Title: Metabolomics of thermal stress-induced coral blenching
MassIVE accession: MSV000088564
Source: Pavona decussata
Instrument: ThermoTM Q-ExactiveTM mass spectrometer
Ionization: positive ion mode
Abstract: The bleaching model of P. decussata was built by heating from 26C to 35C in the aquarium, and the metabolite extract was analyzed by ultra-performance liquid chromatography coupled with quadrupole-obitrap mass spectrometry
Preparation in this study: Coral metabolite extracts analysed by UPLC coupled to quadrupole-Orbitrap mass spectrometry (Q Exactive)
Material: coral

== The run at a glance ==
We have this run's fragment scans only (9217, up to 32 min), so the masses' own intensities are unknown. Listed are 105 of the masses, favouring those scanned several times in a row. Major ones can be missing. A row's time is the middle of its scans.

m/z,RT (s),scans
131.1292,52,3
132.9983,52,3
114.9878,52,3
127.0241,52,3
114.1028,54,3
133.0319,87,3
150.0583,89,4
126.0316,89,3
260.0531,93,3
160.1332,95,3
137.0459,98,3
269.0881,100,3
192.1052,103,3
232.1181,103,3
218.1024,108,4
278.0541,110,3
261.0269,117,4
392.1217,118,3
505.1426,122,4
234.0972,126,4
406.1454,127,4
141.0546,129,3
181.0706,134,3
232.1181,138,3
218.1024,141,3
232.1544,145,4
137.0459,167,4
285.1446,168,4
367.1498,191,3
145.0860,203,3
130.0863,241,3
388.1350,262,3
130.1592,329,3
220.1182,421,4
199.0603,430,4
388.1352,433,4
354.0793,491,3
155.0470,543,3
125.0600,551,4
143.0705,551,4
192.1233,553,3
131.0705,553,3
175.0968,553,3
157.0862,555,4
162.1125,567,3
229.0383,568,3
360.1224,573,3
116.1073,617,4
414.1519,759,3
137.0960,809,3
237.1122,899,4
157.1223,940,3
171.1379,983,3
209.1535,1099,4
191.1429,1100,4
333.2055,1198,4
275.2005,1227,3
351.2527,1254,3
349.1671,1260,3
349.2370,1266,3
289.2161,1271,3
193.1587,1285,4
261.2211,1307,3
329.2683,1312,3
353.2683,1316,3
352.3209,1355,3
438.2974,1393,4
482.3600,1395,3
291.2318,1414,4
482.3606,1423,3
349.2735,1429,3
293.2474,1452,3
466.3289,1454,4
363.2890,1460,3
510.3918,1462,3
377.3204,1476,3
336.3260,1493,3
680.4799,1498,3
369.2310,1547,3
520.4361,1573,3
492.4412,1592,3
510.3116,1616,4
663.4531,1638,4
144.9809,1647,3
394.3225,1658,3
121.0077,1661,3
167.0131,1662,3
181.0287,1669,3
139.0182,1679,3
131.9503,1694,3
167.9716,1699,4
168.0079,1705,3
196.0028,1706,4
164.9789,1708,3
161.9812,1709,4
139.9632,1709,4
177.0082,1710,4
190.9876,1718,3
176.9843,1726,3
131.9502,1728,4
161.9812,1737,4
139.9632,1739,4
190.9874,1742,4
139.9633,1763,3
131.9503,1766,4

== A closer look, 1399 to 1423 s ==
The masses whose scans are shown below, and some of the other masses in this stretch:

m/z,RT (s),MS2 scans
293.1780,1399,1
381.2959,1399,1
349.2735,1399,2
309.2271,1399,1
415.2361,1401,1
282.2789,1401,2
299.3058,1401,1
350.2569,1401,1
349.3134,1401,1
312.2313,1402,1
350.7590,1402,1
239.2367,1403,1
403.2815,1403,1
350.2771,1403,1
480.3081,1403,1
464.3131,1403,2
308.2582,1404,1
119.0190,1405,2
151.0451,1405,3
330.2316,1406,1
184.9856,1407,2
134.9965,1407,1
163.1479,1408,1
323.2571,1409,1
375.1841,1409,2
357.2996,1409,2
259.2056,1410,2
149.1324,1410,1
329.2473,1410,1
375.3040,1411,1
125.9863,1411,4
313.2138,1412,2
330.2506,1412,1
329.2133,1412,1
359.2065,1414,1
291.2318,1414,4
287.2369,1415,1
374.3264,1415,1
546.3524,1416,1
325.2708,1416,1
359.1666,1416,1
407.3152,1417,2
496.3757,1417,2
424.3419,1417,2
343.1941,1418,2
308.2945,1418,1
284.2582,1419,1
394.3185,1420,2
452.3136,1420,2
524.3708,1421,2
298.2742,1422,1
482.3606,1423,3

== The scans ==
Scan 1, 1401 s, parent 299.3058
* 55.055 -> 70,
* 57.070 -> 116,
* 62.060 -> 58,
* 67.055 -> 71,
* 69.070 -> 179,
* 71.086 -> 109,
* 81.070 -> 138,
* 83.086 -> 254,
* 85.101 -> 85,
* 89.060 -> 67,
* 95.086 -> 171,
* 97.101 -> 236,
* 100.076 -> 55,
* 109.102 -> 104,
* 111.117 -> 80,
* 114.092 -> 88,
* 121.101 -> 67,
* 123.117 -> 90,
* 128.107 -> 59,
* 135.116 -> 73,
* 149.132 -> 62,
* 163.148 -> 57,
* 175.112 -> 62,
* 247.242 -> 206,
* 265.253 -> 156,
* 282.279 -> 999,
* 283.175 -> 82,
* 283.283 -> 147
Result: C18H39N2O+; most likely C18H38N2O as [M+H]+. No structure assigned.
Peaks:
  m/z 55.055 C4H7+
  m/z 57.070 C4H9+
  m/z 62.060 C2H8NO+
  m/z 67.055 C5H7+
  m/z 69.070 C5H9+
  m/z 71.086 C5H11+
  m/z 81.070 C6H9+
  m/z 83.086 C6H11+
  m/z 85.101 C6H13+
  m/z 95.086 C7H11+
  m/z 97.101 C7H13+
  m/z 100.076 C5H10NO+
  m/z 109.102 C8H13+
  m/z 111.117 C8H15+
  m/z 114.092 C6H12NO+
  m/z 121.101 C9H13+
  m/z 123.117 C9H15+
  m/z 128.107 C7H14NO+
  m/z 135.116 C10H15+
  m/z 149.132 C11H17+
  m/z 163.148 C12H19+
  m/z 282.279 C18H36NO+ (NH3 lost)

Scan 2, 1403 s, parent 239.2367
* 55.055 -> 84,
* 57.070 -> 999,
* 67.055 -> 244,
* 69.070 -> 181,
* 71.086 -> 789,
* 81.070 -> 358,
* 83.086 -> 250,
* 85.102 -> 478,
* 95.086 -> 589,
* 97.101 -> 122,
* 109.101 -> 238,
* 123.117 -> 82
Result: The ion is C16H31O+. Class: Fatty Acyls.
Peaks:
  m/z 55.055 C4H7+
  m/z 57.070 C4H9+
  m/z 67.055 C5H7+
  m/z 69.070 C5H9+
  m/z 71.086 C5H11+
  m/z 81.070 C6H9+
  m/z 83.086 C6H11+
  m/z 85.102 C6H13+
  m/z 95.086 C7H11+
  m/z 97.101 C7H13+
  m/z 109.101 C8H13+
  m/z 123.117 C9H15+

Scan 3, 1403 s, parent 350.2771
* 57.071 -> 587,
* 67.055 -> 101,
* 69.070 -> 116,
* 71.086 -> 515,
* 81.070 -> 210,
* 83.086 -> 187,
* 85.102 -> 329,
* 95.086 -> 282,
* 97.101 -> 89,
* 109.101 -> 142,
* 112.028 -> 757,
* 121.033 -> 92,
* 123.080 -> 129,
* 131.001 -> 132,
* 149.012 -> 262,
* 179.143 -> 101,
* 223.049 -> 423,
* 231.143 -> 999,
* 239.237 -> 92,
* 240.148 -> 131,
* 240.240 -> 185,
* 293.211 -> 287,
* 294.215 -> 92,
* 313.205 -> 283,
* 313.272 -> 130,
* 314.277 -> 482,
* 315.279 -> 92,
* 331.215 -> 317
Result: Fragments with one fitting formula: 109.101 C8H13+, 97.101 C7H13+, 95.086 C7H11+, 85.102 C6H13+, 83.086 C6H11+, 81.070 C6H9+, 71.086 C5H11+, 69.070 C5H9+, 67.055 C5H7+, 57.071 C4H9+.

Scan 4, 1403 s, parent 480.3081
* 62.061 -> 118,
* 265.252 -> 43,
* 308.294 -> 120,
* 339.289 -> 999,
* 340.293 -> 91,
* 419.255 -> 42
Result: lysophosphatidylethanolamine; LPE 18:1; C23H46NO7P; [M+H]+.
Peaks:
  m/z 62.061 C2H8NO+
  m/z 265.252 C18H33O+
  m/z 308.294 C20H38NO+
  m/z 339.289 C21H39O3+
  m/z 419.255 C21H40O6P+ (C2H7NO lost)

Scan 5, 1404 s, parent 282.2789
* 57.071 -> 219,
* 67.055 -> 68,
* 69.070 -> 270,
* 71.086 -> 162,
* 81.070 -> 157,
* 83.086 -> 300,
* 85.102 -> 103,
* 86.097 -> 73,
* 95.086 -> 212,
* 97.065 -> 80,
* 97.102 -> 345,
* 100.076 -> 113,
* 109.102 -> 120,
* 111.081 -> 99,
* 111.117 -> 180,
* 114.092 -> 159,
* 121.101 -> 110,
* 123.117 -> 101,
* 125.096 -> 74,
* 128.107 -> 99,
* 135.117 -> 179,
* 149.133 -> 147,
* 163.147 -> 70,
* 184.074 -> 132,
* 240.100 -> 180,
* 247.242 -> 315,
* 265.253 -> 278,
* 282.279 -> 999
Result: Comes out with scan 1, and together they fit one molecule, C18H38N2O, as [M+H]+ there and [M+H-NH3]+ here. From this scan alone: Lipid FA 18:1 amide (C18H35NO, [M+H]+), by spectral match. Double-bond position and branching are not determined.
Peaks:
  m/z 57.071 C4H9+
  m/z 67.055 C5H7+
  m/z 69.070 C5H9+
  m/z 71.086 C5H11+
  m/z 81.070 C6H9+
  m/z 83.086 C6H11+
  m/z 85.102 C6H13+
  m/z 95.086 C7H11+
  m/z 97.065 C6H9O+
  m/z 97.102 C7H13+
  m/z 100.076 C5H10NO+
  m/z 109.102 C8H13+
  m/z 111.081 C7H11O+
  m/z 111.117 C8H15+
  m/z 114.092 C6H12NO+
  m/z 121.101 C9H13+
  m/z 123.117 C9H15+
  m/z 125.096 C8H13O+
  m/z 128.107 C7H14NO+
  m/z 135.117 C10H15+
  m/z 149.133 C11H17+
  m/z 247.242 C18H31+ (H2O + NH3 lost)
  m/z 265.253 C18H33O+ (NH3 lost)
  m/z 282.279 C18H36NO+ (precursor)

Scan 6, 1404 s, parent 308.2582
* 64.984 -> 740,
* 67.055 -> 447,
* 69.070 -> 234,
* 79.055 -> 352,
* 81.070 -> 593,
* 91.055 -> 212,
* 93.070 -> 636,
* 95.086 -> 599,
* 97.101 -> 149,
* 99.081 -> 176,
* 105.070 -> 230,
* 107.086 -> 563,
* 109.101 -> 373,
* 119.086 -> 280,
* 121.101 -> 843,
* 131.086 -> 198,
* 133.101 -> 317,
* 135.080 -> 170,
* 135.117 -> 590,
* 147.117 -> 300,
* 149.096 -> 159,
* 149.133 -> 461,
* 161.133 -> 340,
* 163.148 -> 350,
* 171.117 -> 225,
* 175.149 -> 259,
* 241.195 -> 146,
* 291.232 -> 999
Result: The ion is C19H34NO2+.
Peaks:
  m/z 67.055 C5H7+
  m/z 69.070 C5H9+
  m/z 79.055 C6H7+
  m/z 81.070 C6H9+
  m/z 91.055 C7H7+
  m/z 93.070 C7H9+
  m/z 95.086 C7H11+
  m/z 97.101 C7H13+
  m/z 99.081 C6H11O+
  m/z 105.070 C8H9+
  m/z 107.086 C8H11+
  m/z 109.101 C8H13+
  m/z 119.086 C9H11+
  m/z 121.101 C9H13+
  m/z 131.086 C10H11+
  m/z 133.101 C10H13+
  m/z 135.080 C9H11O+
  m/z 135.117 C10H15+
  m/z 147.117 C11H15+
  m/z 149.096 C10H13O+
  m/z 149.133 C11H17+
  m/z 161.133 C12H17+
  m/z 163.148 C12H19+
  m/z 175.149 C13H19+
  m/z 241.195 C18H25+
  m/z 291.232 C19H31O2+ (NH3 lost)

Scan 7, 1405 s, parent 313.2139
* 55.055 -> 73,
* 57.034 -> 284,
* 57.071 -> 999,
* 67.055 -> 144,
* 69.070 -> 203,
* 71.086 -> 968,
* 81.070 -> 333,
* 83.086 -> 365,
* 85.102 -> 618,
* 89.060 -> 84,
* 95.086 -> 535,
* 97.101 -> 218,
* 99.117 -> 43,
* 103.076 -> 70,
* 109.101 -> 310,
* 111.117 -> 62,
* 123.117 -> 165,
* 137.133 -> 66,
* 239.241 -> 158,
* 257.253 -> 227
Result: The ion is C19H30NaO2+. Another ion of the same compound would help confirm this.
Peaks:
  m/z 55.055 C4H7+
  m/z 57.034 C3H5O+
  m/z 57.071 C4H9+
  m/z 67.055 C5H7+
  m/z 69.070 C5H9+
  m/z 71.086 C5H11+
  m/z 81.070 C6H9+
  m/z 83.086 C6H11+
  m/z 85.102 C6H13+
  m/z 95.086 C7H11+
  m/z 97.101 C7H13+
  m/z 99.117 C7H15+
  m/z 103.076 C5H11O2+
  m/z 109.101 C8H13+
  m/z 111.117 C8H15+
  m/z 123.117 C9H15+
  m/z 137.133 C10H17+

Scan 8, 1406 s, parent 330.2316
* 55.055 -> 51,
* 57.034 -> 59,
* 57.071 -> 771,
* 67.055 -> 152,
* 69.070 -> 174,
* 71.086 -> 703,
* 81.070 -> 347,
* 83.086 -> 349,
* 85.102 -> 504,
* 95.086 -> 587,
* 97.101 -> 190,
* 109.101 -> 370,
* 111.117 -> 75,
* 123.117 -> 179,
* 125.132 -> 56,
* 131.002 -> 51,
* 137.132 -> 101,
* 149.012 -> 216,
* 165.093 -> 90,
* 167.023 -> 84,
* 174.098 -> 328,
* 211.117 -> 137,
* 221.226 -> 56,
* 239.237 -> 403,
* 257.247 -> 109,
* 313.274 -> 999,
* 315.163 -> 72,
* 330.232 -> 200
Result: Fragments with one fitting formula: 137.132 C10H17+, 125.132 C9H17+, 123.117 C9H15+, 111.117 C8H15+, 109.101 C8H13+, 97.101 C7H13+, 95.086 C7H11+, 85.102 C6H13+, 83.086 C6H11+, 81.070 C6H9+, 71.086 C5H11+, 69.070 C5H9+, 67.055 C5H7+, 57.071 C4H9+, 57.034 C3H5O+, 55.055 C4H7+.

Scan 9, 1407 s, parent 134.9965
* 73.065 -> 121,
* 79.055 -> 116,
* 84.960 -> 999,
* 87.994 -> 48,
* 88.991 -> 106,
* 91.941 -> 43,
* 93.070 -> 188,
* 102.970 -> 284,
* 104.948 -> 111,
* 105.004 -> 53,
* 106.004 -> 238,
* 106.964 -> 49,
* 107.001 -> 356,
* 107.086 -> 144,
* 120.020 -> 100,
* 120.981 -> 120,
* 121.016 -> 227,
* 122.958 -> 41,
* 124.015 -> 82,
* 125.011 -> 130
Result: Likely metal adduct ion.

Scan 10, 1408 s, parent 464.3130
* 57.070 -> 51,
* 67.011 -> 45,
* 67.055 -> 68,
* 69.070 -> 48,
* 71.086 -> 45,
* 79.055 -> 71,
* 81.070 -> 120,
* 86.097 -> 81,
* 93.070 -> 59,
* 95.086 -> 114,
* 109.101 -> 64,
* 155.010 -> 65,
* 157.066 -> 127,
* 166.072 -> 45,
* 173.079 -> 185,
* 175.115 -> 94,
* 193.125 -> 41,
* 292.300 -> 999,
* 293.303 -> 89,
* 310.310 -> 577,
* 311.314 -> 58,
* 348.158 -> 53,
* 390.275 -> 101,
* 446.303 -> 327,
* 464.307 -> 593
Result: [M+H]+ of C23H46NO6P. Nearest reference: LPE O-18:2; the fit is partial.
Peaks:
  m/z 71.086 C5H11+
  m/z 79.055 C6H7+
  m/z 81.070 C6H9+
  m/z 93.070 C7H9+
  m/z 95.086 C7H11+
  m/z 109.101 C8H13+
  m/z 155.010 C3H8O5P+
  m/z 292.300 C20H38N+
  m/z 310.310 C20H40NO+
  m/z 446.303 C23H45NO5P+ (H2O lost)

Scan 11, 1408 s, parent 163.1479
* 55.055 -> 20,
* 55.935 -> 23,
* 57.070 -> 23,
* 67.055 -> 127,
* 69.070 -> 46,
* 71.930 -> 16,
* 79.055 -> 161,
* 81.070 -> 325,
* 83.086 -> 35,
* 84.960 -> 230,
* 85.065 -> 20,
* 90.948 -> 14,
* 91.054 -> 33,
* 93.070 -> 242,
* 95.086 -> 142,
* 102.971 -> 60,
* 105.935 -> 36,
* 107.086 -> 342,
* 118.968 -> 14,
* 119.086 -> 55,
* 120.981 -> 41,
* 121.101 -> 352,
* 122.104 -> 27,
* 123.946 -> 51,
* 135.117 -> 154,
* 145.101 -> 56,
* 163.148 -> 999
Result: The ion is C12H19+.
Peaks:
  m/z 55.055 C4H7+
  m/z 57.070 C4H9+
  m/z 67.055 C5H7+ (C7H12 lost)
  m/z 69.070 C5H9+ (C7H10 lost)
  m/z 79.055 C6H7+ (C6H12 lost)
  m/z 81.070 C6H9+ (C6H10 lost)
  m/z 83.086 C6H11+ (C6H8 lost)
  m/z 91.054 C7H7+ (C5H12 lost)
  m/z 93.070 C7H9+ (C5H10 lost)
  m/z 95.086 C7H11+ (C5H8 lost)
  m/z 107.086 C8H11+ (C4H8 lost)
  m/z 119.086 C9H11+ (C3H8 lost)
  m/z 121.101 C9H13+ (C3H6 lost)
  m/z 135.117 C10H15+ (C2H4 lost)
  m/z 163.148 C12H19+ (precursor)

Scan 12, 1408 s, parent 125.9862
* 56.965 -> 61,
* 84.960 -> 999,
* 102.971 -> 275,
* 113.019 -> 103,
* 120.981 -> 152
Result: Likely calcium adduct ion: CaC3H4NO2+.

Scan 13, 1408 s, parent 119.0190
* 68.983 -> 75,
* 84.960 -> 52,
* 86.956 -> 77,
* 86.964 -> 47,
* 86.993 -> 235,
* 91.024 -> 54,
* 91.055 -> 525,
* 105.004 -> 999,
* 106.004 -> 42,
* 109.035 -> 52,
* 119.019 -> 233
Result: Likely magnesium adduct ion: MgC2H7O4+.

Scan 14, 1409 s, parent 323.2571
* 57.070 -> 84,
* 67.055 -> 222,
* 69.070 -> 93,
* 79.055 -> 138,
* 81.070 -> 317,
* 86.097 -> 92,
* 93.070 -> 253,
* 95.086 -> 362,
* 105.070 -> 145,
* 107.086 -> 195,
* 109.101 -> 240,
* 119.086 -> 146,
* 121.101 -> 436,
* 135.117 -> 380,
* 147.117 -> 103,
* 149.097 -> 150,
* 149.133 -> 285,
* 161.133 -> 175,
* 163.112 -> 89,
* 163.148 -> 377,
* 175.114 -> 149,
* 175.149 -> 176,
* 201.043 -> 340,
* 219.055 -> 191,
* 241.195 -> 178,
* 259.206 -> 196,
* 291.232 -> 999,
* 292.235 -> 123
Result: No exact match. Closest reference: FA 18:4 ethyl ester ([M+H]+ 305.2475), shifted by +18.0106 (+H2O). Ion formula C20H35O3+. The link is tentative.
Peaks:
  m/z 57.070 C4H9+
  m/z 67.055 C5H7+
  m/z 69.070 C5H9+
  m/z 79.055 C6H7+
  m/z 81.070 C6H9+
  m/z 93.070 C7H9+
  m/z 95.086 C7H11+
  m/z 105.070 C8H9+
  m/z 107.086 C8H11+
  m/z 109.101 C8H13+
  m/z 119.086 C9H11+
  m/z 121.101 C9H13+
  m/z 135.117 C10H15+
  m/z 147.117 C11H15+
  m/z 149.097 C10H13O+
  m/z 149.133 C11H17+
  m/z 161.133 C12H17+
  m/z 163.112 C11H15O+
  m/z 163.148 C12H19+
  m/z 175.149 C13H19+
  m/z 241.195 C18H25+
  m/z 259.206 C18H27O+

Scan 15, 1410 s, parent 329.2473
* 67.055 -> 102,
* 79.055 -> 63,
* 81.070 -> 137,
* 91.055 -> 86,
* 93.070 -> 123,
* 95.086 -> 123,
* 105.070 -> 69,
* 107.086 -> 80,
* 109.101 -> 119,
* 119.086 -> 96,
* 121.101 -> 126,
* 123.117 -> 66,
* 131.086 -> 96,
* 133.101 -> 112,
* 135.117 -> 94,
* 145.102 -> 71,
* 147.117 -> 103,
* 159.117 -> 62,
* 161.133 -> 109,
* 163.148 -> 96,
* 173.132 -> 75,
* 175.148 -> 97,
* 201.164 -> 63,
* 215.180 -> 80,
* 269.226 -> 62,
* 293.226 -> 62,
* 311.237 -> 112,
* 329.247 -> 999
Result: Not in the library, but it fragments like FA 22:5 offset by -2.0157 = -H2. Ion C22H33O2+, neutral C22H32O2. Probably two fewer hydrogens (one more ring or double bond); the site is not known. The formula is firmer than the structure.
Peaks:
  m/z 79.055 C6H7+
  m/z 81.070 C6H9+
  m/z 91.055 C7H7+
  m/z 93.070 C7H9+
  m/z 95.086 C7H11+
  m/z 105.070 C8H9+
  m/z 107.086 C8H11+
  m/z 109.101 C8H13+
  m/z 119.086 C9H11+
  m/z 121.101 C9H13+
  m/z 123.117 C9H15+
  m/z 131.086 C10H11+
  m/z 133.101 C10H13+
  m/z 135.117 C10H15+
  m/z 145.102 C11H13+
  m/z 147.117 C11H15+
  m/z 159.117 C12H15+
  m/z 161.133 C12H17+
  m/z 163.148 C12H19+
  m/z 173.132 C13H17+
  m/z 175.148 C13H19+
  m/z 201.164 C15H21+
  m/z 215.180 C16H23+
  m/z 311.237 C22H31O+ (H2O lost)
  m/z 329.247 C22H33O2+ (precursor)

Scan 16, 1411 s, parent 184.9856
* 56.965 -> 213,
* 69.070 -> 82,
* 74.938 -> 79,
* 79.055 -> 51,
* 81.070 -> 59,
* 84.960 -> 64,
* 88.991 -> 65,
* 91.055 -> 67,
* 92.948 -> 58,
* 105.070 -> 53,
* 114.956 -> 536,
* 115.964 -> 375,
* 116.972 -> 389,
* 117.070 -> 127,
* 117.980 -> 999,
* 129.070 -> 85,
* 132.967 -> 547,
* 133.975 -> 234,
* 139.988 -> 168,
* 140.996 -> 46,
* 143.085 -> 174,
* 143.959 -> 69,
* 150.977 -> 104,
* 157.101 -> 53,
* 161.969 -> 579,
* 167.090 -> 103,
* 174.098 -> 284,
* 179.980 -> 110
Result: Likely inorganic or metal-containing ion.

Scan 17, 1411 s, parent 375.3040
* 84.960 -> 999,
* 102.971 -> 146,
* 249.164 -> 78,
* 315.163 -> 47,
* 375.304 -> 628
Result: Tentative composition C28H39+. Another ion of the same compound would help confirm this.

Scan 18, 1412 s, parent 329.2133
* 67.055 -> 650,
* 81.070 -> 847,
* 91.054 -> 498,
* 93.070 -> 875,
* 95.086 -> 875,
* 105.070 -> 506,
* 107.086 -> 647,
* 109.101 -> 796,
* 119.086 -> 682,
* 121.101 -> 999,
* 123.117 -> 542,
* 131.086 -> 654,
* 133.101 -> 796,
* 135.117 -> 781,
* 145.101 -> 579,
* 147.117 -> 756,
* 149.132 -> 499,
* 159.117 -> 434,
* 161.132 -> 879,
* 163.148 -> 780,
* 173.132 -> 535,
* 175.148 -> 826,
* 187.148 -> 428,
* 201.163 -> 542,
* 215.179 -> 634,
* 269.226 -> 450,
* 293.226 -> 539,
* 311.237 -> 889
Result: Fragments with one fitting formula: 163.148 C12H19+, 149.132 C11H17+, 135.117 C10H15+, 123.117 C9H15+, 121.101 C9H13+, 119.086 C9H11+, 109.101 C8H13+, 107.086 C8H11+, 105.070 C8H9+, 95.086 C7H11+, 93.070 C7H9+, 91.054 C7H7+, 81.070 C6H9+, 67.055 C5H7+.

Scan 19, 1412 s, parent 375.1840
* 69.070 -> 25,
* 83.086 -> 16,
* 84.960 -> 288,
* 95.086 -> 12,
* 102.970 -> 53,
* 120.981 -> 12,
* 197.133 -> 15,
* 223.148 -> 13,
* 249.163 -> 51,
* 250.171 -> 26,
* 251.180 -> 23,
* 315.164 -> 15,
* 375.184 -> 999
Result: Fragments with one fitting formula: 83.086 C6H11+, 69.070 C5H9+.

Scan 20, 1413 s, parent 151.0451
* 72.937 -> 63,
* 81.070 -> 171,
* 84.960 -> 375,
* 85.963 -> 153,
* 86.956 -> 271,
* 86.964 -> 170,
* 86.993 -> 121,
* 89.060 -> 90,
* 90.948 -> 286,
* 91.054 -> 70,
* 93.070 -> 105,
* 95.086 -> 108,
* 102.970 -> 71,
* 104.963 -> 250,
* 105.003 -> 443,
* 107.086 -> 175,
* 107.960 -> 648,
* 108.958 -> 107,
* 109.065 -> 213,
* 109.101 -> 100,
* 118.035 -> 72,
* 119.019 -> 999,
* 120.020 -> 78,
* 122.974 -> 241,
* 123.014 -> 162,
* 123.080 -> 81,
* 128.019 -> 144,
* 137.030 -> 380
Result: Mass differences fit C2H4 to 123.014, CH4O to 119.019, C2H6O to 105.003. Fragments with one fitting formula: 91.054 C7H7+.

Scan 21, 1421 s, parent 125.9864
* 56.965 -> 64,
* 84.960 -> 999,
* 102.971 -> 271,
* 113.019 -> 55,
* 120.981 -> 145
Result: Likely calcium adduct ion: CaC3H4NO2+.

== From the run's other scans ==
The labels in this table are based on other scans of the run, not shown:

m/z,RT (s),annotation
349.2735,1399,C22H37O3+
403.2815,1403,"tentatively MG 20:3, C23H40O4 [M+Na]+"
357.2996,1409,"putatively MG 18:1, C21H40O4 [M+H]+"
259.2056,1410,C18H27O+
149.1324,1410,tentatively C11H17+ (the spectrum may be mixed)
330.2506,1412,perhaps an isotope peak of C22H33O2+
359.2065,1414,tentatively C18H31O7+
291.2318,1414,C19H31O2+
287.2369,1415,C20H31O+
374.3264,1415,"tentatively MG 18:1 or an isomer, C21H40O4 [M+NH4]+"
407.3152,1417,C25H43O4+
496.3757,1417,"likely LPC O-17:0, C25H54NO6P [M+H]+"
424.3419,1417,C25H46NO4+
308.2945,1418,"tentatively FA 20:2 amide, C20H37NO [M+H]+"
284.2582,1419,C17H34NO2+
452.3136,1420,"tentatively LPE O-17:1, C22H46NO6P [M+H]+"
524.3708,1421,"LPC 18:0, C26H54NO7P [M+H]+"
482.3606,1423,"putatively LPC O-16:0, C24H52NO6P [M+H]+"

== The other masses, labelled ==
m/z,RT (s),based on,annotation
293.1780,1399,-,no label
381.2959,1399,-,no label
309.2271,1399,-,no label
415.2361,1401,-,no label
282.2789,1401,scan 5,"putatively FA 18:1 amide, C18H35NO [M+H]+, usually a lab contaminant"
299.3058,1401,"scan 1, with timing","probably [M+NH4]+ of the molecule that gives 282.2789 (putatively FA 18:1 amide), usually a lab contaminant"
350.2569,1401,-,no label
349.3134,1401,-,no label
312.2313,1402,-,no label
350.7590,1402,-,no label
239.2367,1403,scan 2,C16H31O+
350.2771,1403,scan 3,no label
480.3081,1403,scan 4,"LPE 18:1, C23H46NO7P [M+H]+"
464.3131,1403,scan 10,"tentatively LPE O-18:2 or an isomer, C23H46NO6P [M+H]+"
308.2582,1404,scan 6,C19H34NO2+
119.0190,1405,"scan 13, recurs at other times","probably a magnesium adduct ion (perhaps background, or a peak's tail)"
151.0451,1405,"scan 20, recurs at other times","no label (perhaps background, or a peak's tail)"
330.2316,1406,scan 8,no label
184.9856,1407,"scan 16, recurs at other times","probably an inorganic or metal-containing ion (perhaps background, or a peak's tail)"
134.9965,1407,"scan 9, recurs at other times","probably a metal adduct ion (perhaps background, or a peak's tail)"
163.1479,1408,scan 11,C12H19+
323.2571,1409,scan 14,C20H35O3+
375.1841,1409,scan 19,no label
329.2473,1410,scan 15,C22H33O2+
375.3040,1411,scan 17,tentatively C28H39+
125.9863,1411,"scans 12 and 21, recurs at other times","probably a calcium adduct ion (perhaps background, or a peak's tail)"
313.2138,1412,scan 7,probably C19H30NaO2+
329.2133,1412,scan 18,no label
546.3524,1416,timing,probably [M+Na]+ of the molecule that gives 524.3708 (LPC 18:0)
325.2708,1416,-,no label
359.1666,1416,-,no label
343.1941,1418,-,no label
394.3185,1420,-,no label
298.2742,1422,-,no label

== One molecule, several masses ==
- At 1401 s, 2 masses probably come from one molecule, putatively FA 18:1 amide (C18H35NO), usually a lab contaminant: 282.2789 [M+H]+ and 299.3058 [M+NH4]+.
- At 1421 s, 2 masses probably come from one molecule, LPC 18:0 (C26H54NO7P): 524.3708 [M+H]+ and 546.3524 [M+Na]+.